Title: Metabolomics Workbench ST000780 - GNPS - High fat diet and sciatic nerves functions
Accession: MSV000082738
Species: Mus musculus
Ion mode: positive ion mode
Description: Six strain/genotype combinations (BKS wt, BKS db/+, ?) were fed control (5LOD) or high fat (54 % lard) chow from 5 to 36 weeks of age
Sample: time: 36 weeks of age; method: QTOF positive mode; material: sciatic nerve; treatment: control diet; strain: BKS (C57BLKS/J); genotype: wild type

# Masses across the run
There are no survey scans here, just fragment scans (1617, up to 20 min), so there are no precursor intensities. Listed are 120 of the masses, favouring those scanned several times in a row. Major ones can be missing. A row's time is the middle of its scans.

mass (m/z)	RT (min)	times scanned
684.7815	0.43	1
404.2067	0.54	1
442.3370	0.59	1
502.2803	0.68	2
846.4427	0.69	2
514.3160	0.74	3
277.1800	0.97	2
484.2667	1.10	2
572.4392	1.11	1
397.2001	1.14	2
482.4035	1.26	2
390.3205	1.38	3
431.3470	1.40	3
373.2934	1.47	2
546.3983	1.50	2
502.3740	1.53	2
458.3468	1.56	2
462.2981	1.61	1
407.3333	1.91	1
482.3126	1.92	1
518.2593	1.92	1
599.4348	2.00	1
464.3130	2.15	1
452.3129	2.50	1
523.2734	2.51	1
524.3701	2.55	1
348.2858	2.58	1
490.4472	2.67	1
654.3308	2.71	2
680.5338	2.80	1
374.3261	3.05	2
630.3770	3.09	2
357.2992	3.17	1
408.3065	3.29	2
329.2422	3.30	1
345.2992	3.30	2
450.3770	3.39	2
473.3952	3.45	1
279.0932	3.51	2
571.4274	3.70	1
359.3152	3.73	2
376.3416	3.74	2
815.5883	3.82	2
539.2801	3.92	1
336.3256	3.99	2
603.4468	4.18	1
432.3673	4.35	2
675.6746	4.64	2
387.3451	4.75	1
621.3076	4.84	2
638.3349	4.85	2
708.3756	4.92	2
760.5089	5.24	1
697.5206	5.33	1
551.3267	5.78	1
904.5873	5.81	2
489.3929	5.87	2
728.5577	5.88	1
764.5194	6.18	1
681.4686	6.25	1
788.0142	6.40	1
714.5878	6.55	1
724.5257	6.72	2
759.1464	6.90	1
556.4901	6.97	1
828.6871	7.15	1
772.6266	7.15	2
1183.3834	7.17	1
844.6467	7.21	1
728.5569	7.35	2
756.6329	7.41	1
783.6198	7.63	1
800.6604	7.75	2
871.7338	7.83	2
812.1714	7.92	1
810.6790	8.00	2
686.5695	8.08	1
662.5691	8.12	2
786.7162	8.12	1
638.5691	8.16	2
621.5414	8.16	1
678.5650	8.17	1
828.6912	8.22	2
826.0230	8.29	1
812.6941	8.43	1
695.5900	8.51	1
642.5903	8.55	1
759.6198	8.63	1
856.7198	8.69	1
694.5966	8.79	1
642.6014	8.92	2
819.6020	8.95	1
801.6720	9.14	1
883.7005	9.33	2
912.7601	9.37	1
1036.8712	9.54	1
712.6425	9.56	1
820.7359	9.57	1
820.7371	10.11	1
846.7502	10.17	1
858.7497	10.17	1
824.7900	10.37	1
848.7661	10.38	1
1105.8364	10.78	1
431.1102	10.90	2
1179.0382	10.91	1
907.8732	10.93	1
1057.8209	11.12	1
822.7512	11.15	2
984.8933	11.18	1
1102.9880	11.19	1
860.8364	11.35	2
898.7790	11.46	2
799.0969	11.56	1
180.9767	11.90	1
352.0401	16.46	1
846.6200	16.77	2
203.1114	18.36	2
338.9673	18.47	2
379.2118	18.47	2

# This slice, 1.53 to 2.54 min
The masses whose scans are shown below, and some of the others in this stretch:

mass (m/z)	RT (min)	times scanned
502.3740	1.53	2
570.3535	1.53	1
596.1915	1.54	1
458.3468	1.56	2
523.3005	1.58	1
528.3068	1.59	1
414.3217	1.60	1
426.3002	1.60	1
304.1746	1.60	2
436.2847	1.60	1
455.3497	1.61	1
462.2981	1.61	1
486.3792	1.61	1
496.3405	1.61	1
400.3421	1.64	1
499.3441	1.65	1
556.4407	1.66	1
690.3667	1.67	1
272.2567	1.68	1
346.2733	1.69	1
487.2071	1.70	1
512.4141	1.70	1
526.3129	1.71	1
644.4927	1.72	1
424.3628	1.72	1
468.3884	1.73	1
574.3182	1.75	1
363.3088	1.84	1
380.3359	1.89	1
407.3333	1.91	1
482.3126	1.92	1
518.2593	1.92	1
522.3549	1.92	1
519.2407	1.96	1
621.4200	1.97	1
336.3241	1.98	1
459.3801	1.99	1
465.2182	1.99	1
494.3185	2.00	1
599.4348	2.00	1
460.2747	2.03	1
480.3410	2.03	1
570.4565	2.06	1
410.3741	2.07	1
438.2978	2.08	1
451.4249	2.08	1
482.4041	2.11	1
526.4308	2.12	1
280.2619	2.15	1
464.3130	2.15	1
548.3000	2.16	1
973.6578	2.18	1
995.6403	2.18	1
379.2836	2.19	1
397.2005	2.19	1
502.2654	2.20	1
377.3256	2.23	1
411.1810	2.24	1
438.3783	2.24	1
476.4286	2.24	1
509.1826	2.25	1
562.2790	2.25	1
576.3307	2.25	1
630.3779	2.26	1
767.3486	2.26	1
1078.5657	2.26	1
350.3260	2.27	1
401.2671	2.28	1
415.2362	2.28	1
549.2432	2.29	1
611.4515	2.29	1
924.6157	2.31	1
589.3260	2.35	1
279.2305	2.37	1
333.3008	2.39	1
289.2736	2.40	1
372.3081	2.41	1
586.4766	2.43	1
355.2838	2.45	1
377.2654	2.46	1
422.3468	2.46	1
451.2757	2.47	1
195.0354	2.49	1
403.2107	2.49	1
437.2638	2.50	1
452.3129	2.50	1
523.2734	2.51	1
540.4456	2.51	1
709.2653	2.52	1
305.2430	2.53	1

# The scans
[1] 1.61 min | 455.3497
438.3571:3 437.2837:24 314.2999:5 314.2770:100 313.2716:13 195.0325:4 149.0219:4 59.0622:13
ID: Best ion formula, uncertain: C25H47N2O5+. Another ion of the same compound would help confirm this.

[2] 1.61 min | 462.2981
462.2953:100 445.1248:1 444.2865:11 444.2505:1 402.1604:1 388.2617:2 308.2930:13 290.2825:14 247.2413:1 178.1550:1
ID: Tentative formulas, best first: C23H45NO6P+ 0.81; C25H40N3O5+ 0.10. The first would be C23H44NO6P as [M+H]+. If C23H45NO6P+: fragments: 444.2865 C23H43NO5P+, 388.2617 C20H39NO4P+, 308.2930 C20H38NO+, 290.2825 C20H36N+, 247.2413 C18H31+.

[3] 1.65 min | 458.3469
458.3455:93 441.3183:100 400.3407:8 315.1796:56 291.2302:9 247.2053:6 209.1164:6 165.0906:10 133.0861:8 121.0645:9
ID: Ion C25H48NO6+, likely [M+NH4]+ of C25H44O6; structure open.

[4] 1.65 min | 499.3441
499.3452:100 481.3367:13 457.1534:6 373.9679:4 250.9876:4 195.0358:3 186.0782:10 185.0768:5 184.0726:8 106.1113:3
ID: Mass differences fit H2O to 481.3367.

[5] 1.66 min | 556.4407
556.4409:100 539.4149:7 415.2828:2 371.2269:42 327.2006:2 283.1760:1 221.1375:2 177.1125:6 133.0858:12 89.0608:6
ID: Likely Octaethylene glycol monododecyl ether, CCCCCCCCCCCCOCCOCCOCCOCCOCCOCCOCCOCCO or a close isomer (C28H58O9, [M+NH4]+). Confidence 0.71. Likely class: Organooxygen compounds.
Assigned peaks:
556.4409: C28H62NO9+ precursor
539.4149: C28H59O9+ (loss of NH3)
371.2269: C16H35O9+
327.2006: C14H31O8+
177.1125: C8H17O4+
133.0858: C6H13O3+
89.0608: C4H9O2+

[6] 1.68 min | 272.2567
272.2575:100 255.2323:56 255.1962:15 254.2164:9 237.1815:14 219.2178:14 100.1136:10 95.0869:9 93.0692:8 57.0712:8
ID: Ion formula C16H34NO2+; adduct and structure open.

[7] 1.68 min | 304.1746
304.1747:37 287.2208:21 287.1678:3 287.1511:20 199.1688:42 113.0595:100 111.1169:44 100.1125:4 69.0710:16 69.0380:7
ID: [M+NH4]+ of C14H22O6; best candidate, uncertain: C=C(C)C(=O)OCCOCCOCCOC(=O)C(=C)C. Confidence 0.62.
Candidates for C14H22O6 [M+NH4]+, with the chance of each:
C=C(C)C(=O)OCCOCCOCCOC(=O)C(=C)C 0.62
other 0.38
Assigned peaks:
304.1747: C14H26NO6+ precursor
287.1511: C14H23O6+ (loss of NH3)
199.1688: C12H23O2+
113.0595: C6H9O2+
111.1169: C8H15+
69.0710: C5H9+

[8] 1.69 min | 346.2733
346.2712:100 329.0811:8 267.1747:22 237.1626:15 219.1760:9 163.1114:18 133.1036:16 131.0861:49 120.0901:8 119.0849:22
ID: Fragments with one fitting formula: 131.0861 C10H11+. Tentative formulas, best first: C22H36NO2+ 0.42.

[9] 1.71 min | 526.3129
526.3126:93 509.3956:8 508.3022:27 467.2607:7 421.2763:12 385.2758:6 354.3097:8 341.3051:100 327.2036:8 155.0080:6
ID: Tentatively the lipid LPS 18:0 (C24H48NO9P, [M+H]+). Confidence 0.63.
Assigned peaks:
526.3126: C24H49NO9P+ precursor
508.3022: C24H47NO8P+ (loss of H2O)
341.3051: C21H41O3+

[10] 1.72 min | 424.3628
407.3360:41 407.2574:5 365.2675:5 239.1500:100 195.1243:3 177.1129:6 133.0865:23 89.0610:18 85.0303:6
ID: Likely Laureth-5, CCCCCCCCCCCCOCCOCCOCCOCCOCCO or a close isomer (C22H46O6, [M+NH4]+). Confidence 0.78.
Assigned peaks:
407.3360: C22H47O6+ (loss of NH3)
239.1500: C10H23O6+

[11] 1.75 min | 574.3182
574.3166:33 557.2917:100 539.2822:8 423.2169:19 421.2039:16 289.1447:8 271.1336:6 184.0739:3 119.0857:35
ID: Mass differences fit NH3 to 557.2917. Fragments with one fitting formula: 119.0857 C9H11+.

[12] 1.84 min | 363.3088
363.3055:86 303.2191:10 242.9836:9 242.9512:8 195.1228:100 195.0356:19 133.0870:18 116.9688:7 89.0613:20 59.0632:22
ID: Tentative formulas, best first: C20H43O5+ 0.15. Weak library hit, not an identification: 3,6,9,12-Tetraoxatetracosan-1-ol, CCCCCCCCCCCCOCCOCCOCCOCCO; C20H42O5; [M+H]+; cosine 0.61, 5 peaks.

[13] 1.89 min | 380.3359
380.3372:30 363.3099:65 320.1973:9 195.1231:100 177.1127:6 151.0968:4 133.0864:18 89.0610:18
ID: Likely 3,6,9,12-Tetraoxatetracosan-1-ol, CCCCCCCCCCCCOCCOCCOCCOCCO or a close isomer (C20H42O5, [M+NH4]+). Confidence 0.79.
Assigned peaks:
380.3372: C20H46NO5+ precursor
363.3099: C20H43O5+ (loss of NH3)
195.1231: C8H19O5+

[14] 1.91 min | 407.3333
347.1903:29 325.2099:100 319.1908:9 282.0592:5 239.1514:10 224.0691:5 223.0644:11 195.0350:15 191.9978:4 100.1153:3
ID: Best ion formula, uncertain: C22H47O6+. A better scan would help confirm this.

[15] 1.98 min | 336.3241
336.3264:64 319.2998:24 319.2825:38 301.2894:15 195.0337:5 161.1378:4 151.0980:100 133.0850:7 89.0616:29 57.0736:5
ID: Best ion formula, uncertain: C22H42NO+. A better scan would help confirm this.

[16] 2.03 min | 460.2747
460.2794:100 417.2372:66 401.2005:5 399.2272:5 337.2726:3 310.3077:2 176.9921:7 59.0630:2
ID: Tentatively the lipid LPE O-16:1 (C21H44NO6P, [M+Na]+). Confidence 0.52.
Assigned peaks:
460.2794: C21H44NNaO6P+ precursor
417.2372: C19H39NaO6P+ (loss of C2H5N)
399.2272: C19H37NaO5P+ (loss of C2H7NO)
337.2726: C19H38NaO3+
176.9921: C3H7NaO5P+

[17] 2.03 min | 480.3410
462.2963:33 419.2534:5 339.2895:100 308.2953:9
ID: Best ion formula, uncertain: C24H51NO6P+. Confidence 0.57.
Assigned peaks:
339.2895: C21H39O3+
308.2953: C20H38NO+

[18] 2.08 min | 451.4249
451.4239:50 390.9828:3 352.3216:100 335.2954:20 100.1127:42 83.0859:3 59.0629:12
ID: Tentative formulas, best first: C28H55N2O2+ 0.68. The first would be C28H54N2O2 as [M+H]+. If C28H55N2O2+: fragments: 352.3216 C22H42NO2+, 335.2954 C22H39O2+, 100.1127 C6H14N+.

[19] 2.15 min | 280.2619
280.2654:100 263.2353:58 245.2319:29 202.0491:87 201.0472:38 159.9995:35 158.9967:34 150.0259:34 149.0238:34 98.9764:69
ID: Best ion formula, uncertain: C18H34NO+. Much of the strong signal is not assigned to this ion.

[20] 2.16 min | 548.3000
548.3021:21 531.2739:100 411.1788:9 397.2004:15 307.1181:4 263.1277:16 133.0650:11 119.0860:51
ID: Ion C33H42NO6+, likely [M+NH4]+ of C33H38O6; structure open. Confidence 0.90.
Assigned peaks:
548.3021: C33H42NO6+ precursor
531.2739: C33H39O6+ (loss of NH3)
411.1788: C24H27O6+
397.2004: C24H29O5+
263.1277: C15H19O4+
133.0650: C9H9O+
119.0860: C9H11+

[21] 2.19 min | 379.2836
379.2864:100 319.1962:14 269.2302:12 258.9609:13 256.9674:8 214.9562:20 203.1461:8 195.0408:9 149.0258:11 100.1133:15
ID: Best ion formula, uncertain: C23H39O4+.

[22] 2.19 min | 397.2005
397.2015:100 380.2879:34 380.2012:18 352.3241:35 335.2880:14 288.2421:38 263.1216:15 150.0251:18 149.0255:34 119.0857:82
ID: Best ion formula, uncertain: C22H30NaO5+. A better scan would help confirm this.

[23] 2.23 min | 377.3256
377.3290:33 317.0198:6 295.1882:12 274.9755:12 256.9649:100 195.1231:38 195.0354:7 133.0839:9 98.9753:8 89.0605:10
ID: Best ion formula, uncertain: C21H45O5+.

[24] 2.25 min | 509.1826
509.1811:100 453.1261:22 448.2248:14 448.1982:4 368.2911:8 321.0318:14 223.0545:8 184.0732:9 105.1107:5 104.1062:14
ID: Fragments with one fitting formula: 104.1062 C5H14NO+. Often a marker: 104.1062 (choline); isomers are possible.

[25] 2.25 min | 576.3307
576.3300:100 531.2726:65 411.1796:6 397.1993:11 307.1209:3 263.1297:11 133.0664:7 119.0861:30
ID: Fragments with one fitting formula: 119.0861 C9H11+. Tentative formulas, best first: C35H46NO6+ 0.36; C28H51NO9P+ 0.11.

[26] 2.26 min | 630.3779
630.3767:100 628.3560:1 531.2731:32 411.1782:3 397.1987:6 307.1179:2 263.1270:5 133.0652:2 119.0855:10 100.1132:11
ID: Fragments with one fitting formula: 119.0855 C9H11+, 100.1132 C6H14N+. Tentative formulas, best first: C39H52NO6+ 0.16.

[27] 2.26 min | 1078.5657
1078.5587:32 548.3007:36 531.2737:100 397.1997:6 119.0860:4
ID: Best ion formula, uncertain: C66H80NO12+. Another ion of the same compound would help confirm this. Much of the strong signal is not assigned to this ion.

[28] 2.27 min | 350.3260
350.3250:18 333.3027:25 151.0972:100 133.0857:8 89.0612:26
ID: Tentatively 2-[2-(2-tridecoxyethoxy)ethoxy]ethanol, CCCCCCCCCCCCCOCCOCCOCCO or a related isomer (C19H40O4, [M+NH4]+). Confidence 0.51.
Assigned peaks:
350.3250: C19H44NO4+ precursor
333.3027: C19H41O4+ (loss of NH3)
151.0972: C6H15O4+

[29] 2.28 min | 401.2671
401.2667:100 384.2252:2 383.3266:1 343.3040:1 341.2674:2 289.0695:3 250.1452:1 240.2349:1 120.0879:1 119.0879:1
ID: Best ion formula, uncertain: C23H38NaO4+. Another ion of the same compound would help confirm this.

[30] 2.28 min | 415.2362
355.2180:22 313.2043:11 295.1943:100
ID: Mass differences fit C2H4O2 to 355.2180. Tentative formulas, best first: C18H41O6P2+ 0.22.

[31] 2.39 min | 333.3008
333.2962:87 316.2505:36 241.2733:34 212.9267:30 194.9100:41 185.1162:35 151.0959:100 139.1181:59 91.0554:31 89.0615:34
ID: Best ion formula, uncertain: C19H41O4+. A better scan would help confirm this.

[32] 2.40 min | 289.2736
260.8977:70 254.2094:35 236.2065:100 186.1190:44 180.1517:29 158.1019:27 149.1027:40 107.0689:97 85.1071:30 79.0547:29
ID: Ion formula C17H37O3+; adduct and structure open. A better scan would help confirm this.

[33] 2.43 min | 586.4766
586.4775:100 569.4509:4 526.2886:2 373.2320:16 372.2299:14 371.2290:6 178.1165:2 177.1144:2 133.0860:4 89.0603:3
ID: Mass differences fit NH3 to 569.4509. Fragments with one fitting formula: 89.0603 C4H9O2+. Often a marker: 89.0603 (polyethylene glycol unit); isomers are possible.

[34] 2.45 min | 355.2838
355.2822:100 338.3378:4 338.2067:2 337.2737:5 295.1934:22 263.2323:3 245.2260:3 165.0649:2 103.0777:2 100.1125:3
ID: Best ion formula, uncertain: C21H39O4+.

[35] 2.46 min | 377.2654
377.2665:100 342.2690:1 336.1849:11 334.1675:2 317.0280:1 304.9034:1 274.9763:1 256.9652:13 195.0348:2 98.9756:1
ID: Best ion formula, uncertain: C21H38NaO4+. Another ion of the same compound would help confirm this.

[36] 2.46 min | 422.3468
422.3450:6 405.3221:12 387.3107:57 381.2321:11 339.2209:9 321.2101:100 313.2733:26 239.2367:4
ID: Ion formula C22H48NO6+; adduct and structure open. Much of the strong signal is not assigned to this ion.

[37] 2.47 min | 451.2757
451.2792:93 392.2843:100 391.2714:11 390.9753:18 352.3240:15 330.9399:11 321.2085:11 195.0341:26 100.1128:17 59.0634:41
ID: Fragments with one fitting formula: 100.1128 C6H14N+.

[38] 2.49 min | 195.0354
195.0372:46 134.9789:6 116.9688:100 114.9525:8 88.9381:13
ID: Reads as inorganic or metal-containing ion. Confidence 0.80.

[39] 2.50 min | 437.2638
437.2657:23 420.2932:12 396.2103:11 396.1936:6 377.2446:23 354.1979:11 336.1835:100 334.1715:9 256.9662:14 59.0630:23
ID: Mass differences fit C2H4O2 to 377.2446. Tentative formulas, best first: C21H42O7P+ 0.19.

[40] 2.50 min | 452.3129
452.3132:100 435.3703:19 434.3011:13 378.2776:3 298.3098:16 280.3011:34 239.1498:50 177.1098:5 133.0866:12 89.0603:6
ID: Best ion formula, uncertain: C22H47NO6P+. Confidence 0.88. Likely class: Glycerophospholipids. A better scan would help confirm this.
Assigned peaks:
452.3132: C22H47NO6P+ precursor
434.3011: C22H45NO5P+ (loss of H2O)
378.2776: C19H41NO4P+ (loss of C3H6O2)
298.3098: C19H40NO+
280.3011: C19H38N+

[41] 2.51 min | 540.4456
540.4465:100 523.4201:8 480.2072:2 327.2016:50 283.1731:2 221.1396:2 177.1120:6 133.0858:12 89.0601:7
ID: Ion C28H62NO8+, likely [M+NH4]+ of C28H58O8; structure open. Confidence 0.87.
Candidates for C28H58O8 [M+NH4]+, with the chance of each:
CCCCCCCCCCCCCCOCCOCCOCCOCCOCCOCCOCCO 0.26
CCCCCCCCCCCCC(C)OCCOCCOCCOCCOCCOCCOCCO (in silico) 0.06
other 0.68
Assigned peaks:
540.4465: C28H62NO8+ precursor
523.4201: C28H59O8+ (loss of NH3)
327.2016: C14H31O8+

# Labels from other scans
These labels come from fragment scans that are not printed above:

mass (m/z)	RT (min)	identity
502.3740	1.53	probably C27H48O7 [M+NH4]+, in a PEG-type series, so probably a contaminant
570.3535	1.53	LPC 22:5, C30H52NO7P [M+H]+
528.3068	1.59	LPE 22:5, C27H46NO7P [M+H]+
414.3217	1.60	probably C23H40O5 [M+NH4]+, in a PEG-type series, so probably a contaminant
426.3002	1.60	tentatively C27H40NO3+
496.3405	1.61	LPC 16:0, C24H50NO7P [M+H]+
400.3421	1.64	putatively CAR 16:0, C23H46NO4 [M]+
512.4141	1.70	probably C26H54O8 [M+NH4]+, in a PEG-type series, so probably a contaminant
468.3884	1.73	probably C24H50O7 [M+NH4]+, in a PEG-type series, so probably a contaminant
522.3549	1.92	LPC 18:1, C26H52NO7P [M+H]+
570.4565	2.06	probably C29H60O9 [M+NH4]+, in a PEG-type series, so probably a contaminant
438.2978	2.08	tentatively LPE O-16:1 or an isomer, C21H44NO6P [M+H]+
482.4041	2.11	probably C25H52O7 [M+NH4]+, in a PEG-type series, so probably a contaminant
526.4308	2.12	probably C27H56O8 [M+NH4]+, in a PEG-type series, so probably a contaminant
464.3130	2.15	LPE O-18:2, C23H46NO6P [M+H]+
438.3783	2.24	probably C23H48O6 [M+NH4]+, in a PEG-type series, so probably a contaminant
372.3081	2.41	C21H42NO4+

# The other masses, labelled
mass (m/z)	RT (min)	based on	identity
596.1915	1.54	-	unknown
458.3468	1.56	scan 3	probably C25H44O6 [M+NH4]+, in a PEG-type series, so probably a contaminant
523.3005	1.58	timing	probably [M+K]+ of the molecule that gives 502.3740 (C27H48O7), in a PEG-type series, so probably a contaminant
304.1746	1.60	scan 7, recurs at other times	tentatively C=C(C)C(=O)OCCOCCOCCOC(=O)C(=C)C, C14H22O6 [M+NH4]+, usually a lab contaminant (perhaps background, or a peak's tail)
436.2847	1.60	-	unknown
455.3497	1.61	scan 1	tentatively C25H47N2O5+
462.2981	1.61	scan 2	unknown
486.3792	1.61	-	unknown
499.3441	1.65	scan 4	unknown
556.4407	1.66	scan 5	likely Octaethylene glycol monododecyl ether or an isomer, C28H58O9 [M+NH4]+, usually a lab contaminant
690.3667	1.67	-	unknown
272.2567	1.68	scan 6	probably C16H34NO2+
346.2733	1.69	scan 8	unknown
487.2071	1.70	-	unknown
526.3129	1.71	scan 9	tentatively LPS 18:0, C24H48NO9P [M+H]+
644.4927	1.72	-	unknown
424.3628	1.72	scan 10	likely Laureth-5 or an isomer, C22H46O6 [M+NH4]+, usually a lab contaminant
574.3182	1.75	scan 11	unknown
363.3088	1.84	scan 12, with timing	probably [M+H]+ of the molecule that gives 380.3359 (likely 3,6,9,12-Tetraoxatetracosan-1-ol or an isomer), usually a lab contaminant
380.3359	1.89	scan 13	likely 3,6,9,12-Tetraoxatetracosan-1-ol or an isomer, C20H42O5 [M+NH4]+, usually a lab contaminant
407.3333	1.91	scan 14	tentatively C22H47O6+
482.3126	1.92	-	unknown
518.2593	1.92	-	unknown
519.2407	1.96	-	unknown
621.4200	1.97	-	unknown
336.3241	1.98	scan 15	tentatively C22H42NO+
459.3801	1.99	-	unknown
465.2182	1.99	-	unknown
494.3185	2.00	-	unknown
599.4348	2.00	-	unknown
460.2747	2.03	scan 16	tentatively LPE O-16:1, C21H44NO6P [M+Na]+
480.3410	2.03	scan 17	tentatively C24H51NO6P+
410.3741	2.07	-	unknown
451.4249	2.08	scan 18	unknown
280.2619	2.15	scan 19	tentatively C18H34NO+ (the spectrum may be mixed)
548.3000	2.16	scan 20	probably C33H38O6 [M+NH4]+
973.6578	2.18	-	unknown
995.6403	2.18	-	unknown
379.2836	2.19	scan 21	tentatively C23H39O4+
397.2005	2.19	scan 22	tentatively C22H30NaO5+
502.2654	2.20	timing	probably [M+K]+ of the molecule that gives 464.3130 (LPE O-18:2)
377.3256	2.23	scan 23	tentatively C21H45O5+
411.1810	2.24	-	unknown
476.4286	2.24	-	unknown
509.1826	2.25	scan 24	unknown
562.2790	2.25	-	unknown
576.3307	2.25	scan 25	unknown
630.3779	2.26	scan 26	unknown
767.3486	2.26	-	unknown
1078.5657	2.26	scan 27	tentatively C66H80NO12+ (the spectrum may be mixed)
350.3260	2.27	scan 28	tentatively 2-[2-(2-tridecoxyethoxy)ethoxy]ethanol or an isomer, C19H40O4 [M+NH4]+, usually a lab contaminant
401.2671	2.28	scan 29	tentatively C23H38NaO4+
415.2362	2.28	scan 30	unknown
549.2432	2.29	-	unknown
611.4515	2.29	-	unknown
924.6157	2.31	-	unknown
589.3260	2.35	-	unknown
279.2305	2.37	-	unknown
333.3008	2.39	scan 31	tentatively C19H41O4+
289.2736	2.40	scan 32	probably C17H37O3+
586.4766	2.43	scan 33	unknown
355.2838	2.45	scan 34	tentatively C21H39O4+
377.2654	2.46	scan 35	tentatively C21H38NaO4+
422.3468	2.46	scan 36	probably C22H48NO6+ (the spectrum may be mixed)
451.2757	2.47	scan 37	unknown
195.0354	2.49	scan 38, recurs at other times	probably an inorganic or metal-containing ion (perhaps background, or a peak's tail)
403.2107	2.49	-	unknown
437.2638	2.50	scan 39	unknown
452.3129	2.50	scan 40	tentatively C22H47NO6P+
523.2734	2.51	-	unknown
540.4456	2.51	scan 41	probably C28H58O8 [M+NH4]+
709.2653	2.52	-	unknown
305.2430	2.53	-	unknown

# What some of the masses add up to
- At 1.53 min, 2 masses probably come from one molecule, C27H48O7, in a PEG-type series, so probably a contaminant: 502.3740 [M+NH4]+ and 523.3005 [M+K]+.
- At 1.89 min, 2 masses probably come from one molecule, likely 3,6,9,12-Tetraoxatetracosan-1-ol or an isomer (C20H42O5), usually a lab contaminant: 380.3359 [M+NH4]+ and 363.3088 [M+H]+.
- At 2.15 min, 2 masses probably come from one molecule, LPE O-18:2 (C23H46NO6P): 464.3130 [M+H]+ and 502.2654 [M+K]+.